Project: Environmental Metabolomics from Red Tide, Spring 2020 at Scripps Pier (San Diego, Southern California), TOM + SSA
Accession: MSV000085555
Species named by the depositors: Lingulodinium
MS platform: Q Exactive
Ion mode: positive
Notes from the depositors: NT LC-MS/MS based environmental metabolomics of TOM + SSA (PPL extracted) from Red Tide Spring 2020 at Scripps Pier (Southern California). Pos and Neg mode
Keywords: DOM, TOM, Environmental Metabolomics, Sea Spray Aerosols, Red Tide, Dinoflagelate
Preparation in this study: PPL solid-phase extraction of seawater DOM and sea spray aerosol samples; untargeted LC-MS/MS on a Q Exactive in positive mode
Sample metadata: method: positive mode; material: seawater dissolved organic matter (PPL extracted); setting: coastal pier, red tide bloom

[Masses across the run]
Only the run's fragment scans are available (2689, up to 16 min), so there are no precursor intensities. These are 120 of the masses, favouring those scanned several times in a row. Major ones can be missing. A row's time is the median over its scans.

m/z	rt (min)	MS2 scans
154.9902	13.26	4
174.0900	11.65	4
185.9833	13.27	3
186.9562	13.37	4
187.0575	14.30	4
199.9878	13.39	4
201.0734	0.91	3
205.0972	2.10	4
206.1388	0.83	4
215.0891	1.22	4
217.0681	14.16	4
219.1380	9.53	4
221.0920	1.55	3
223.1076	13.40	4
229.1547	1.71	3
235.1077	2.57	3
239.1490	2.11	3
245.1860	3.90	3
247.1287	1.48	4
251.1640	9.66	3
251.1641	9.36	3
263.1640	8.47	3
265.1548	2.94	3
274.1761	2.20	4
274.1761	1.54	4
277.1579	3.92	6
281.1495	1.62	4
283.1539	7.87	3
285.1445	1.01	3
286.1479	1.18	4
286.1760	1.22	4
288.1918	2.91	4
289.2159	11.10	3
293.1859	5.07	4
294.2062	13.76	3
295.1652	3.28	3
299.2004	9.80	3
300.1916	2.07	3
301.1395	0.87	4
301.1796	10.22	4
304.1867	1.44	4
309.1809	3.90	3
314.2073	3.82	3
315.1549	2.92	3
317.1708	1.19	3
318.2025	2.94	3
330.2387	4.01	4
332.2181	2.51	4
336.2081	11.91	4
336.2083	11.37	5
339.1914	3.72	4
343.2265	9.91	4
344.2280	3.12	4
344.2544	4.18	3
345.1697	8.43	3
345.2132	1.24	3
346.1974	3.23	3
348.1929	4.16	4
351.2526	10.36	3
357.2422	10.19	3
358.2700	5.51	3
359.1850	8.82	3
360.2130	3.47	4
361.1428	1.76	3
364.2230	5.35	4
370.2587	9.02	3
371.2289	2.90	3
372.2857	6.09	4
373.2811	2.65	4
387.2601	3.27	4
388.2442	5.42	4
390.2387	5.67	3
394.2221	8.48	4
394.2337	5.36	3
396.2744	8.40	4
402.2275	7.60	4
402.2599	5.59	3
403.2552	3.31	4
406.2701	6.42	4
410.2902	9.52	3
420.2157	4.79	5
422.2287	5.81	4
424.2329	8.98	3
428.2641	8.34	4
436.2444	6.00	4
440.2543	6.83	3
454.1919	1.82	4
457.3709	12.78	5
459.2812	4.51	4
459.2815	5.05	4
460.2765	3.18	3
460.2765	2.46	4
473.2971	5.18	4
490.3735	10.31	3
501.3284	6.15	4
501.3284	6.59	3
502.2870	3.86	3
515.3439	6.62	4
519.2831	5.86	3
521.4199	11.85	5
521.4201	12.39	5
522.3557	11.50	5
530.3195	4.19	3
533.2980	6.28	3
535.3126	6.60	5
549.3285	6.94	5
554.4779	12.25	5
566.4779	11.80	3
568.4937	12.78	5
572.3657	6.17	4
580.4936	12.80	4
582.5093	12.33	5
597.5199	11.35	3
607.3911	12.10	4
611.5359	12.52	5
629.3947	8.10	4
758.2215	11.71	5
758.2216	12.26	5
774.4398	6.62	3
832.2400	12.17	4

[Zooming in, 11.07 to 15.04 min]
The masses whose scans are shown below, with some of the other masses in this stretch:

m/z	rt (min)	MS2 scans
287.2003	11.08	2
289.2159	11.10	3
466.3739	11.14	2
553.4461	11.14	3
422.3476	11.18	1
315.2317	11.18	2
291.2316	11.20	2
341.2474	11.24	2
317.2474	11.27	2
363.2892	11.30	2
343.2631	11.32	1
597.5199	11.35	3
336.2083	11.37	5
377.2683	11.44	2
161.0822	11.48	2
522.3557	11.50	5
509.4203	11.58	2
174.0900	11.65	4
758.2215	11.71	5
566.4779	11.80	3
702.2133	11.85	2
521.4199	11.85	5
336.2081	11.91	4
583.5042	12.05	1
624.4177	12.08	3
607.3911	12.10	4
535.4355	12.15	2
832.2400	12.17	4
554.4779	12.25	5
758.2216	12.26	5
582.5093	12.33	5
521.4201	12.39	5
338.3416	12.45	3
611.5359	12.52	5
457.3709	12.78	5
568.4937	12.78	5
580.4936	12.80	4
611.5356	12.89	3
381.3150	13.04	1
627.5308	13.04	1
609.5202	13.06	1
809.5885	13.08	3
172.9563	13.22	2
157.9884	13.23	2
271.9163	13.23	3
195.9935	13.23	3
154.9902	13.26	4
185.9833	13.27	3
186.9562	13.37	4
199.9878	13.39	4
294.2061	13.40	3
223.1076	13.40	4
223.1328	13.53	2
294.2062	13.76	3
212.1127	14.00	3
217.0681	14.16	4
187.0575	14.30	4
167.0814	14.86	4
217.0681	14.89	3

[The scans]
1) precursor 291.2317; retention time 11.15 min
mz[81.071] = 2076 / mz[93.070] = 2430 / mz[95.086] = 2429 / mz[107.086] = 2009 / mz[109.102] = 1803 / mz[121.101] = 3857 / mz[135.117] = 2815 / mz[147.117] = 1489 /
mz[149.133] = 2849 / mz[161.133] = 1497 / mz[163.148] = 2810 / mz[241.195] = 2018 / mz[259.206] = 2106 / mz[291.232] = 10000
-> Composition C19H31O2+; not identified further. (p = 1.00).
Peak formulas, by exact mass:
- 81.071 = C6H9+
- 93.070 = C7H9+ loss of C12H22O2
- 95.086 = C7H11+ loss of C12H20O2
- 107.086 = C8H11+ loss of C11H20O2
- 109.102 = C8H13+ loss of C11H18O2
- 121.101 = C9H13+ loss of C10H18O2
- 135.117 = C10H15+ loss of C9H16O2
- 147.117 = C11H15+ loss of C8H16O2
- 149.133 = C11H17+ loss of C8H14O2
- 161.133 = C12H17+ loss of C7H14O2
- 163.148 = C12H19+ loss of C7H12O2
- 241.195 = C18H25+
- 259.206 = C18H27O+ loss of CH4O
- 291.232 = C19H31O2+ (precursor)

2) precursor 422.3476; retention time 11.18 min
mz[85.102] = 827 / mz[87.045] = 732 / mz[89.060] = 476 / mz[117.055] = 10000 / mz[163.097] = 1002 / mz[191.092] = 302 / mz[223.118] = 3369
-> Composition C22H48NO6+; not identified further. (p = 1.00). Class: Carboxylic acids and derivatives.
Peak formulas, by exact mass:
- 85.102 = C6H13+
- 87.045 = C4H7O2+
- 117.055 = C5H9O3+
- 163.097 = C7H15O4+
- 223.118 = C9H19O6+ loss of C13H29N

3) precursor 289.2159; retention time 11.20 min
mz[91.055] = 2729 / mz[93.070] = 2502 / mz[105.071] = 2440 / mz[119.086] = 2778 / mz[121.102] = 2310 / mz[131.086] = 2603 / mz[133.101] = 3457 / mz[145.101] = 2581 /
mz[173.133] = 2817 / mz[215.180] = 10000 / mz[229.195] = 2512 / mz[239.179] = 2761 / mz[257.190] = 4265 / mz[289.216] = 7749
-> Composition C19H29O2+; not identified further. (p = 1.00).
Peak formulas, by exact mass:
- 91.055 = C7H7+ loss of C12H22O2
- 93.070 = C7H9+ loss of C12H20O2
- 105.071 = C8H9+ loss of C11H20O2
- 119.086 = C9H11+ loss of C10H18O2
- 121.102 = C9H13+ loss of C10H16O2
- 131.086 = C10H11+ loss of C9H18O2
- 133.101 = C10H13+ loss of C9H16O2
- 145.101 = C11H13+ loss of C8H16O2
- 173.133 = C13H17+ loss of C6H12O2
- 215.180 = C16H23+ loss of C3H6O2
- 229.195 = C17H25+ loss of C2H4O2
- 239.179 = C18H23+
- 257.190 = C18H25O+ loss of CH4O
- 289.216 = C19H29O2+ (precursor)

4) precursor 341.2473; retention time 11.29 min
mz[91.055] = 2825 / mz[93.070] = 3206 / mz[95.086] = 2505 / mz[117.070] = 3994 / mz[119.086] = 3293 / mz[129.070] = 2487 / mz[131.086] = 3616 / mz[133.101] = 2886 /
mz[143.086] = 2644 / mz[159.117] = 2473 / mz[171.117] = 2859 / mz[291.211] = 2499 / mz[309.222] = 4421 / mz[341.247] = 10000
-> Composition C23H33O2+; not identified further. (p = 1.00).
Peak formulas, by exact mass:
- 91.055 = C7H7+
- 93.070 = C7H9+
- 95.086 = C7H11+
- 117.070 = C9H9+
- 119.086 = C9H11+
- 129.070 = C10H9+
- 131.086 = C10H11+
- 133.101 = C10H13+
- 143.086 = C11H11+ loss of C12H22O2
- 159.117 = C12H15+ loss of C11H18O2
- 171.117 = C13H15+ loss of C10H18O2
- 291.211 = C22H27+
- 309.222 = C22H29O+ loss of CH4O
- 341.247 = C23H33O2+ (precursor)

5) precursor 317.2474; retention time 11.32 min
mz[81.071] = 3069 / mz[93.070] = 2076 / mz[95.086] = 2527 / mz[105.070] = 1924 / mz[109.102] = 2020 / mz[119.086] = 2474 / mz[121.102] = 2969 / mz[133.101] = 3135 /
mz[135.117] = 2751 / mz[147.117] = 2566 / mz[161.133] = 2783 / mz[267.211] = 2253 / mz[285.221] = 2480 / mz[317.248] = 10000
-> Composition C21H33O2+; not identified further. (p = 1.00).
Peak formulas, by exact mass:
- 81.071 = C6H9+
- 93.070 = C7H9+
- 95.086 = C7H11+
- 105.070 = C8H9+
- 109.102 = C8H13+
- 119.086 = C9H11+ loss of C12H22O2
- 121.102 = C9H13+ loss of C12H20O2
- 133.101 = C10H13+ loss of C11H20O2
- 135.117 = C10H15+ loss of C11H18O2
- 147.117 = C11H15+ loss of C10H18O2
- 161.133 = C12H17+ loss of C9H16O2
- 267.211 = C20H27+
- 285.221 = C20H29O+ loss of CH4O
- 317.248 = C21H33O2+ (precursor)

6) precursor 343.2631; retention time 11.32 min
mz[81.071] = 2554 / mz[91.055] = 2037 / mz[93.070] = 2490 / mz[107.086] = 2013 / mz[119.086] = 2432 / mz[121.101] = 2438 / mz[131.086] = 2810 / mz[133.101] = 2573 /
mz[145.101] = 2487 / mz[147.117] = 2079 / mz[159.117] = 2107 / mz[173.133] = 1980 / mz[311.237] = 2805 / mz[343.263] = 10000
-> Level 3: related to FA 22:6, with +CH2 (+14.0157 Da). 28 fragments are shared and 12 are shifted. Formula C23H34O2, [M+H]+. Reads as one more CH2 (methylated form or homolog). The scaffold is a hypothesis.
Peak formulas, by exact mass:
- 81.071 = C6H9+
- 91.055 = C7H7+
- 93.070 = C7H9+
- 107.086 = C8H11+
- 119.086 = C9H11+
- 121.101 = C9H13+
- 131.086 = C10H11+
- 133.101 = C10H13+
- 145.101 = C11H13+ loss of C12H22O2
- 147.117 = C11H15+ loss of C12H20O2
- 159.117 = C12H15+ loss of C11H20O2
- 173.133 = C13H17+ loss of C10H18O2
- 311.237 = C22H31O+ loss of CH4O
- 343.263 = C23H35O2+ (precursor)

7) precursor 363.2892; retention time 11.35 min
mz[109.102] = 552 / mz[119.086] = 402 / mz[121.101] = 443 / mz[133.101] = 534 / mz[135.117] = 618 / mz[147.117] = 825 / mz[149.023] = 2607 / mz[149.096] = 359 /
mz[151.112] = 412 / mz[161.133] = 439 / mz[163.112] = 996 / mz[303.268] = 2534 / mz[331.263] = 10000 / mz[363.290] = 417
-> Composition C23H39O3+; not identified further. (p = 1.00).
Peak formulas, by exact mass:
- 109.102 = C8H13+
- 119.086 = C9H11+
- 121.101 = C9H13+
- 133.101 = C10H13+
- 135.117 = C10H15+
- 147.117 = C11H15+
- 151.112 = C10H15O+
- 161.133 = C12H17+
- 163.112 = C11H15O+
- 303.268 = C21H35O+ loss of C2H4O2
- 331.263 = C22H35O2+ loss of CH4O
- 363.290 = C23H39O3+ (precursor)

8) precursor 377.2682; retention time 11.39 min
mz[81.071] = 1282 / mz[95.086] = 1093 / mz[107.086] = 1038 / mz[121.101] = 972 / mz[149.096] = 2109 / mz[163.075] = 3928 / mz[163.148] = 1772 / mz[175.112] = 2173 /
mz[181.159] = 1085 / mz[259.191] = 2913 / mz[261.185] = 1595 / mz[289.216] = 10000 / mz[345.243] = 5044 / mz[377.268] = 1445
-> C23H37O4+; most likely C23H36O4 as [M+H]+. No structure assigned. (p = 0.96).
Peak formulas, by exact mass:
- 81.071 = C6H9+
- 95.086 = C7H11+
- 107.086 = C8H11+
- 121.101 = C9H13+
- 149.096 = C10H13O+
- 163.075 = C10H11O2+
- 163.148 = C12H19+
- 175.112 = C12H15O+
- 181.159 = C12H21O+ loss of C11H16O3
- 259.191 = C14H27O4+ loss of C9H10
- 261.185 = C17H25O2+ loss of C6H12O2
- 289.216 = C19H29O2+ loss of C4H8O2
- 345.243 = C22H33O3+ loss of CH4O
- 377.268 = C23H37O4+ (precursor)

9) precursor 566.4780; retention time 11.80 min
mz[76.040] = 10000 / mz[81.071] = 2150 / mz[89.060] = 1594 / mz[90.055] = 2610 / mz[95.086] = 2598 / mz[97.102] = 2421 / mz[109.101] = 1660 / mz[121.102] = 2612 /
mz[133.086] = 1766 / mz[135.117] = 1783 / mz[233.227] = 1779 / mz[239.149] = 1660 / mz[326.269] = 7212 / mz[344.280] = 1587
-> C34H64NO5+; most likely C34H63NO5 as [M+H]+. No structure assigned. (p = 0.98). Class: Carboxylic acids and derivatives.
Ranked candidates for C34H63NO5 [M+H]+:
- CC(C)CCCCCCCC=CCCC(=O)OC(CCCCCCCCCCCC(C)C)CC(=O)NCC(=O)O: 0.19
- CCCCCC=CCCCCCCCC(=O)OC(CCCCCCCC)CCCCCCCC(=O)NCC(=O)O: 0.06
- something else: 0.75
Peak formulas, by exact mass:
- 76.040 = C2H6NO2+
- 81.071 = C6H9+
- 90.055 = C3H8NO2+
- 95.086 = C7H11+
- 97.102 = C7H13+
- 109.101 = C8H13+
- 121.102 = C9H13+
- 135.117 = C10H15+
- 233.227 = C17H29+
- 326.269 = C19H36NO3+
- 344.280 = C19H38NO4+

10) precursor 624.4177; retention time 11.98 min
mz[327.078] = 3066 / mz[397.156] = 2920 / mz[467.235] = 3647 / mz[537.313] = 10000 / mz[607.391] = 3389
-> C38H59NO4P+; most likely C38H55O4P as [M+NH4]+. No structure assigned. (p = 0.78).
Ranked candidates for C38H55O4P [M+NH4]+:
- CCC(C)(C)c1ccc(OP(=O)(Oc2ccccc2)Oc2ccc(C(C)(C)CC)cc2C(C)(C)CC)c(C(C)(C)CC)c1 (in silico): 0.12
- CCC(C)(C)c1ccc(OP(=O)(Oc2ccc(C(C)(C)CC)cc2)Oc2ccc(C(C)(C)CC)cc2C(C)(C)CC)cc1 (in silico): 0.03
- something else: 0.85
Peak formulas, by exact mass:
- 327.078 = C18H16O4P+
- 397.156 = C23H26O4P+
- 467.235 = C28H36O4P+ loss of C10H23N
- 537.313 = C33H46O4P+ loss of C5H13N
- 607.391 = C38H56O4P+ loss of NH3

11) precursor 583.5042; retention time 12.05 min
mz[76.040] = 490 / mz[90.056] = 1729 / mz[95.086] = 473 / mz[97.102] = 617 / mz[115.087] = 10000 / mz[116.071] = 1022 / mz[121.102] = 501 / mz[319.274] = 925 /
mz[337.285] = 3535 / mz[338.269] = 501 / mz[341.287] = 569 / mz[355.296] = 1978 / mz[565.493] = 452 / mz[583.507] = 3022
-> C34H67N2O5+; most likely C34H66N2O5 as [M+H]+. No structure assigned. (p = 0.96).
Ranked candidates for C34H66N2O5 [M+H]+:
- CCCCCCCCCCCCCC(=O)OC(CCCCCCCCCCCC)CC(=O)NC(CCCN)C(=O)O (in silico): 0.08
- 5-amino-2-(8-tridecanoyloxyhexadecanoylamino)pentanoic acid, CCCCCCCCCCCCC(=O)OC(CCCCCCCC)CCCCCCC(=O)NC(CCCN)C(=O)O: 0.04
- 5-amino-2-(9-dodecanoyloxyheptadecanoylamino)pentanoic acid, CCCCCCCCCCCC(=O)OC(CCCCCCCC)CCCCCCCC(=O)NC(CCCN)C(=O)O: 0.04
- something else: 0.84
Peak formulas, by exact mass:
- 76.040 = C2H6NO2+
- 90.056 = C3H8NO2+
- 95.086 = C7H11+
- 97.102 = C7H13+
- 115.087 = C5H11N2O+
- 116.071 = C5H10NO2+
- 121.102 = C9H13+
- 319.274 = C20H35N2O+
- 337.285 = C20H37N2O2+
- 338.269 = C20H36NO3+
- 355.296 = C20H39N2O3+
- 565.493 = C34H65N2O4+ loss of H2O
- 583.507 = C34H67N2O5+ (precursor)

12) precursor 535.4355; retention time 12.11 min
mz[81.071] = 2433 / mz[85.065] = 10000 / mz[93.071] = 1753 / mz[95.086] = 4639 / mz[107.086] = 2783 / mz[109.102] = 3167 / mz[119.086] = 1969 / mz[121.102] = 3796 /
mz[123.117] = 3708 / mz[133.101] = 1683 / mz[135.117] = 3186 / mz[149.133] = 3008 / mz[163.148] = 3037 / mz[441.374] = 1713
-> Ion formula probably C33H59O5+. (p = 0.61).
Peak formulas, by exact mass:
- 81.071 = C6H9+
- 85.065 = C5H9O+
- 93.071 = C7H9+
- 95.086 = C7H11+
- 107.086 = C8H11+
- 109.102 = C8H13+
- 119.086 = C9H11+
- 121.102 = C9H13+
- 123.117 = C9H15+
- 133.101 = C10H13+
- 135.117 = C10H15+
- 149.133 = C11H17+
- 163.148 = C12H19+
- 441.374 = C30H49O2+

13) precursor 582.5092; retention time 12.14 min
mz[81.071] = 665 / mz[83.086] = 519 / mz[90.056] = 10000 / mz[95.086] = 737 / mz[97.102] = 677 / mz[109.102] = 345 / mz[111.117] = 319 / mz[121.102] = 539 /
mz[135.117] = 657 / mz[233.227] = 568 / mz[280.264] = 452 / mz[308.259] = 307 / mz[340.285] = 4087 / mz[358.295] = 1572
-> Composition C35H68NO5+; not identified further. (p = 1.00). Class: Carboxylic acids and derivatives.
Peak formulas, by exact mass:
- 81.071 = C6H9+
- 83.086 = C6H11+
- 90.056 = C3H8NO2+
- 95.086 = C7H11+
- 97.102 = C7H13+
- 121.102 = C9H13+
- 135.117 = C10H15+
- 233.227 = C17H29+
- 280.264 = C18H34NO+
- 340.285 = C20H38NO3+
- 358.295 = C20H40NO4+

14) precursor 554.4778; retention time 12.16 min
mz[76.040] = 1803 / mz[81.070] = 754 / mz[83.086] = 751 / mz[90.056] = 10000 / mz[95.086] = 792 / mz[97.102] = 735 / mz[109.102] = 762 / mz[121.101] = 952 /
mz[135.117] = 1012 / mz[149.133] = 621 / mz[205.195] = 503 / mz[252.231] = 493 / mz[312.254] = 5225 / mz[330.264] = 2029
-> C33H64NO5+; most likely C33H63NO5 as [M+H]+. No structure assigned. (p = 0.99).
Ranked candidates for C33H63NO5 [M+H]+:
- COC(=O)CNC(=O)CC(CCCCCCCCCC(C)C)OC(=O)CCCCCCCCCCCC(C)C (in silico): 0.21
- something else: 0.79
Peak formulas, by exact mass:
- 76.040 = C2H6NO2+
- 81.070 = C6H9+
- 83.086 = C6H11+
- 90.056 = C3H8NO2+
- 95.086 = C7H11+
- 97.102 = C7H13+
- 109.102 = C8H13+
- 121.101 = C9H13+
- 135.117 = C10H15+
- 149.133 = C11H17+
- 205.195 = C15H25+
- 312.254 = C18H34NO3+
- 330.264 = C18H36NO4+

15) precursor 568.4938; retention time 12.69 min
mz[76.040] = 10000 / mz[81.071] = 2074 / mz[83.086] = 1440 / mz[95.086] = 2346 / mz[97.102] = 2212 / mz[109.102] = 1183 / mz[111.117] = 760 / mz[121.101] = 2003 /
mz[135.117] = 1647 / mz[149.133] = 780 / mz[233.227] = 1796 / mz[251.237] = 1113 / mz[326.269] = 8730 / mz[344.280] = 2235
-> C34H66NO5+; most likely C34H65NO5 as [M+H]+. No structure assigned. (p = 1.00). Class: Carboxylic acids and derivatives.
Ranked candidates for C34H65NO5 [M+H]+:
- CC(C)CCCCCCCCCCCC(=O)OC(CCCCCCCCCCCC(C)C)CC(=O)NCC(=O)O: 0.48
- something else: 0.52
Peak formulas, by exact mass:
- 76.040 = C2H6NO2+
- 81.071 = C6H9+
- 83.086 = C6H11+
- 95.086 = C7H11+
- 97.102 = C7H13+
- 109.102 = C8H13+
- 111.117 = C8H15+
- 121.101 = C9H13+
- 135.117 = C10H15+
- 149.133 = C11H17+
- 233.227 = C17H29+
- 251.237 = C17H31O+
- 326.269 = C19H36NO3+
- 344.280 = C19H38NO4+

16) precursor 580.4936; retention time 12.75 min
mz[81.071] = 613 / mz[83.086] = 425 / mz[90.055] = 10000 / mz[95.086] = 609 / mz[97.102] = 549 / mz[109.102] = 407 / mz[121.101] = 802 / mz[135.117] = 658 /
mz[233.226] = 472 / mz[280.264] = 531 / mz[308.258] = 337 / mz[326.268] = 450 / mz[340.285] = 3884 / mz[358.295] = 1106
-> Composition C35H66NO5+; not identified further. (p = 1.00). Class: Carboxylic acids and derivatives.
Peak formulas, by exact mass:
- 81.071 = C6H9+
- 83.086 = C6H11+
- 90.055 = C3H8NO2+
- 95.086 = C7H11+
- 97.102 = C7H13+
- 109.102 = C8H13+
- 121.101 = C9H13+
- 135.117 = C10H15+
- 233.226 = C17H29+
- 280.264 = C18H34NO+
- 340.285 = C20H38NO3+
- 358.295 = C20H40NO4+

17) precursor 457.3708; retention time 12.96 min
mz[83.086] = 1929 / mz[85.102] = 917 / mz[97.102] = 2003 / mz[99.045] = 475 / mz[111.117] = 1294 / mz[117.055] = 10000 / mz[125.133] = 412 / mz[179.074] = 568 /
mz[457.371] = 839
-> Formula C27H52O3S ([M+H]+), rings plus double bonds: 2. No structure assigned.
Peak formulas, by exact mass:
- 83.086 = C6H11+
- 85.102 = C6H13+
- 97.102 = C7H13+
- 99.045 = C5H7O2+
- 111.117 = C8H15+
- 117.055 = C5H9O3+
- 125.133 = C9H17+
- 179.074 = C7H15O3S+
- 457.371 = C27H53O3S+ (precursor)

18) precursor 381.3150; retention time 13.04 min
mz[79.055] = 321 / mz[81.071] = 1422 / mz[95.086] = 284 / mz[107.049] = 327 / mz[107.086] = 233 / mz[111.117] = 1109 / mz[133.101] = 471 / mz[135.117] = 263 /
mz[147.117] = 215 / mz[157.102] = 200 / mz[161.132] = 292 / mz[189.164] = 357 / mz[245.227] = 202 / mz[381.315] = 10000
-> Composition C27H41O+; not identified further. (p = 1.00). Class: Steroids and steroid derivatives.
Peak formulas, by exact mass:
- 79.055 = C6H7+
- 81.071 = C6H9+
- 95.086 = C7H11+
- 107.049 = C7H7O+
- 107.086 = C8H11+
- 111.117 = C8H15+
- 133.101 = C10H13+
- 135.117 = C10H15+
- 147.117 = C11H15+
- 157.102 = C12H13+
- 161.132 = C12H17+
- 189.164 = C14H21+ loss of C13H20O
- 245.227 = C18H29+ loss of C9H12O
- 381.315 = C27H41O+ (precursor)

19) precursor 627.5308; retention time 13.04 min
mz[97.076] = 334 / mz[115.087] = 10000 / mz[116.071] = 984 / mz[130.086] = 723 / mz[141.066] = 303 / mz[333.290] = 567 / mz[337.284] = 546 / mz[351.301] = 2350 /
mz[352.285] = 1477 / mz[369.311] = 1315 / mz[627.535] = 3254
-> C36H71N2O6+; most likely C36H70N2O6 as [M+H]+. No structure assigned. (p = 0.89).
Peak formulas, by exact mass:
- 115.087 = C5H11N2O+
- 116.071 = C5H10NO2+
- 130.086 = C6H12NO2+
- 333.290 = C21H37N2O+
- 337.284 = C20H37N2O2+
- 351.301 = C21H39N2O2+
- 352.285 = C21H38NO3+
- 369.311 = C21H41N2O3+
- 627.535 = C36H71N2O6+ (precursor)

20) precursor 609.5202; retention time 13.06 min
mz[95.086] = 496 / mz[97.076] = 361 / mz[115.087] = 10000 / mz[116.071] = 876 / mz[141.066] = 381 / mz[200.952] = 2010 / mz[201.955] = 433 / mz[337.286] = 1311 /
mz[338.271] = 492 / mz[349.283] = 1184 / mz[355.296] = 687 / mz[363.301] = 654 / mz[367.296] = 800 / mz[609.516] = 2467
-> C36H69N2O5+; most likely C36H68N2O5 as [M+H]+. No structure assigned. (p = 1.00). Class: Carboxylic acids and derivatives.
Peak formulas, by exact mass:
- 95.086 = C7H11+
- 115.087 = C5H11N2O+
- 116.071 = C5H10NO2+
- 337.286 = C20H37N2O2+
- 355.296 = C20H39N2O3+
- 363.301 = C22H39N2O2+
- 367.296 = C21H39N2O3+
- 609.516 = C36H69N2O5+ (precursor)

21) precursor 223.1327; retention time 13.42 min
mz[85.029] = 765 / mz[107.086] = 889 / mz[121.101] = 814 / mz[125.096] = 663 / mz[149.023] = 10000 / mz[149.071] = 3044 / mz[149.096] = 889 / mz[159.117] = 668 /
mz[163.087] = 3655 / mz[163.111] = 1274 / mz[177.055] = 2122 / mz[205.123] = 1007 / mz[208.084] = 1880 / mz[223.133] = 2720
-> C13H19O3+; most likely C13H18O3 as [M+H]+. No structure assigned. Much of the strong signal is not assigned to this ion.

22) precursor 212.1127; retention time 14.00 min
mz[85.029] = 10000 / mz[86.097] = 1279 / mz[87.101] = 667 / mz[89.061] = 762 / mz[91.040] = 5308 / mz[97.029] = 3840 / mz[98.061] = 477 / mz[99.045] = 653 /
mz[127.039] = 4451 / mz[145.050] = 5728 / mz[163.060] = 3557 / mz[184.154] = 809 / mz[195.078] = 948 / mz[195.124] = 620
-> C7H18NO6+; most likely C7H14O6 as [M+NH4]+. No structure assigned. (p = 0.97). Class: Organooxygen compounds.
Ranked candidates for C7H14O6 [M+NH4]+:
- Methyl beta-galactoside, COC1OC(CO)C(O)C(O)C1O: 0.43
- 1-(5-hydroxy-4-methoxy-1,3-dioxan-2-yl)ethane-1,2-diol, COC1OC(C(O)CO)OCC1O: 0.11
- something else: 0.46
Peak formulas, by exact mass:
- 85.029 = C4H5O2+
- 89.061 = C4H9O2+ loss of C3H9NO4
- 91.040 = C3H7O3+ loss of C4H11NO3
- 97.029 = C5H5O2+
- 99.045 = C5H7O2+
- 127.039 = C6H7O3+
- 145.050 = C6H9O4+
- 163.060 = C6H11O5+

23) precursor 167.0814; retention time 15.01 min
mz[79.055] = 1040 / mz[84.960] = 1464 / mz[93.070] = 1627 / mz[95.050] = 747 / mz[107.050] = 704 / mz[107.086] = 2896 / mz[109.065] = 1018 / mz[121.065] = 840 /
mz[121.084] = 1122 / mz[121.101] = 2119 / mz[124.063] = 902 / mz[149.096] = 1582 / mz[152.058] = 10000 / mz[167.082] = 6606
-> C8H11N2O2+; most likely C8H10N2O2 as [M+H]+. No structure assigned. (p = 0.84).
Peak formulas, by exact mass:
- 79.055 = C6H7+ loss of C2H4N2O2
- 93.070 = C7H9+ loss of CH2N2O2
- 95.050 = C6H7O+ loss of C2H4N2O
- 107.050 = C7H7O+ loss of CH4N2O
- 109.065 = C7H9O+ loss of CH2N2O
- 152.058 = C7H8N2O2+•
- 167.082 = C8H11N2O2+ (precursor)

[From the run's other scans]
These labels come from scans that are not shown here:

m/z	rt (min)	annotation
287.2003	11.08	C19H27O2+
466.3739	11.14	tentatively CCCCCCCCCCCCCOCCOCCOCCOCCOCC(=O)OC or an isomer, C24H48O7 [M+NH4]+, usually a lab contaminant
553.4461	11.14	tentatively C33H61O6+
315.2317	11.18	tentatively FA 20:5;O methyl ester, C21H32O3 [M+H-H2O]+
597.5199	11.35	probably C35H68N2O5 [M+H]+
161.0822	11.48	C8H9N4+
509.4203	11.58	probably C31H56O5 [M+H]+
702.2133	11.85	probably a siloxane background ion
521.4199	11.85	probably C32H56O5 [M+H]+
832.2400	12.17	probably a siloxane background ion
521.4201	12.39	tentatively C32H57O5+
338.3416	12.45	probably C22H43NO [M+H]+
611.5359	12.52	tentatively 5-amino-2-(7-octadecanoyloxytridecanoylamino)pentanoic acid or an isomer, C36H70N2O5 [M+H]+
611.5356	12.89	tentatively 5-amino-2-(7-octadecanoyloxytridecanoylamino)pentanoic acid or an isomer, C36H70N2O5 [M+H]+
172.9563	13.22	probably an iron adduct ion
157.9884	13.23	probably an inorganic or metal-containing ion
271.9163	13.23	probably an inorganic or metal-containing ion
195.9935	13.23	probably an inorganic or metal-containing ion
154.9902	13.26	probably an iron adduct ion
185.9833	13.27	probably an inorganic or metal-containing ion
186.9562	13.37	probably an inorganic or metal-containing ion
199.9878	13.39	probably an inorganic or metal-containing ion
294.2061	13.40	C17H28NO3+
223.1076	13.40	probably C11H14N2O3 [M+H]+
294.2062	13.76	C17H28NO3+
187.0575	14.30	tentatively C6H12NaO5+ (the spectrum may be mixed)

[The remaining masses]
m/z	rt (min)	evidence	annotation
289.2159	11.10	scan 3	C19H29O2+
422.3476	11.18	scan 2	C22H48NO6+, in a PEG-type series, so probably a contaminant
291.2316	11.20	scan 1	C19H31O2+
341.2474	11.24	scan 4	C23H33O2+
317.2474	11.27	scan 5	C21H33O2+
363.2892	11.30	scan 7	C23H39O3+
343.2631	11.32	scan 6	probably C23H34O2 [M+H]+
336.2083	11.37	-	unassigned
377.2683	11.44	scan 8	probably C23H36O4 [M+H]+
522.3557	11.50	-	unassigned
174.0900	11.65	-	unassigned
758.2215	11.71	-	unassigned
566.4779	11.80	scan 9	probably C34H63NO5 [M+H]+
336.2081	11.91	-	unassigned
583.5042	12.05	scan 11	probably C34H66N2O5 [M+H]+
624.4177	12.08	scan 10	probably C38H55O4P [M+NH4]+
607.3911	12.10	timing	probably [M+H]+ of the molecule that gives 624.4177 (C38H55O4P)
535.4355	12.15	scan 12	tentatively C33H59O5+
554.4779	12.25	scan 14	probably C33H63NO5 [M+H]+
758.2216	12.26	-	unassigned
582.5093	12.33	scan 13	C35H68NO5+
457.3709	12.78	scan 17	probably C27H52O3S [M+H]+
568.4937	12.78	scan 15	probably C34H65NO5 [M+H]+
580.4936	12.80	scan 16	C35H66NO5+
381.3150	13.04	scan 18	C27H41O+
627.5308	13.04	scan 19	probably C36H70N2O6 [M+H]+
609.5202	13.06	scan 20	probably C36H68N2O5 [M+H]+
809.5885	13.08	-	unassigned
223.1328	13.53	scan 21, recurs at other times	probably C13H18O3 [M+H]+ (the spectrum may be mixed) (perhaps background, or a peak's tail)
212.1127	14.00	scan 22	probably C7H14O6 [M+NH4]+
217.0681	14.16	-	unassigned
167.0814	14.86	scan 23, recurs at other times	probably C8H10N2O2 [M+H]+ (perhaps background, or a peak's tail)
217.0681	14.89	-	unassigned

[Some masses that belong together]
- At 12.08 min, 2 masses probably come from one molecule, C38H55O4P: 624.4177 [M+NH4]+ and 607.3911 [M+H]+.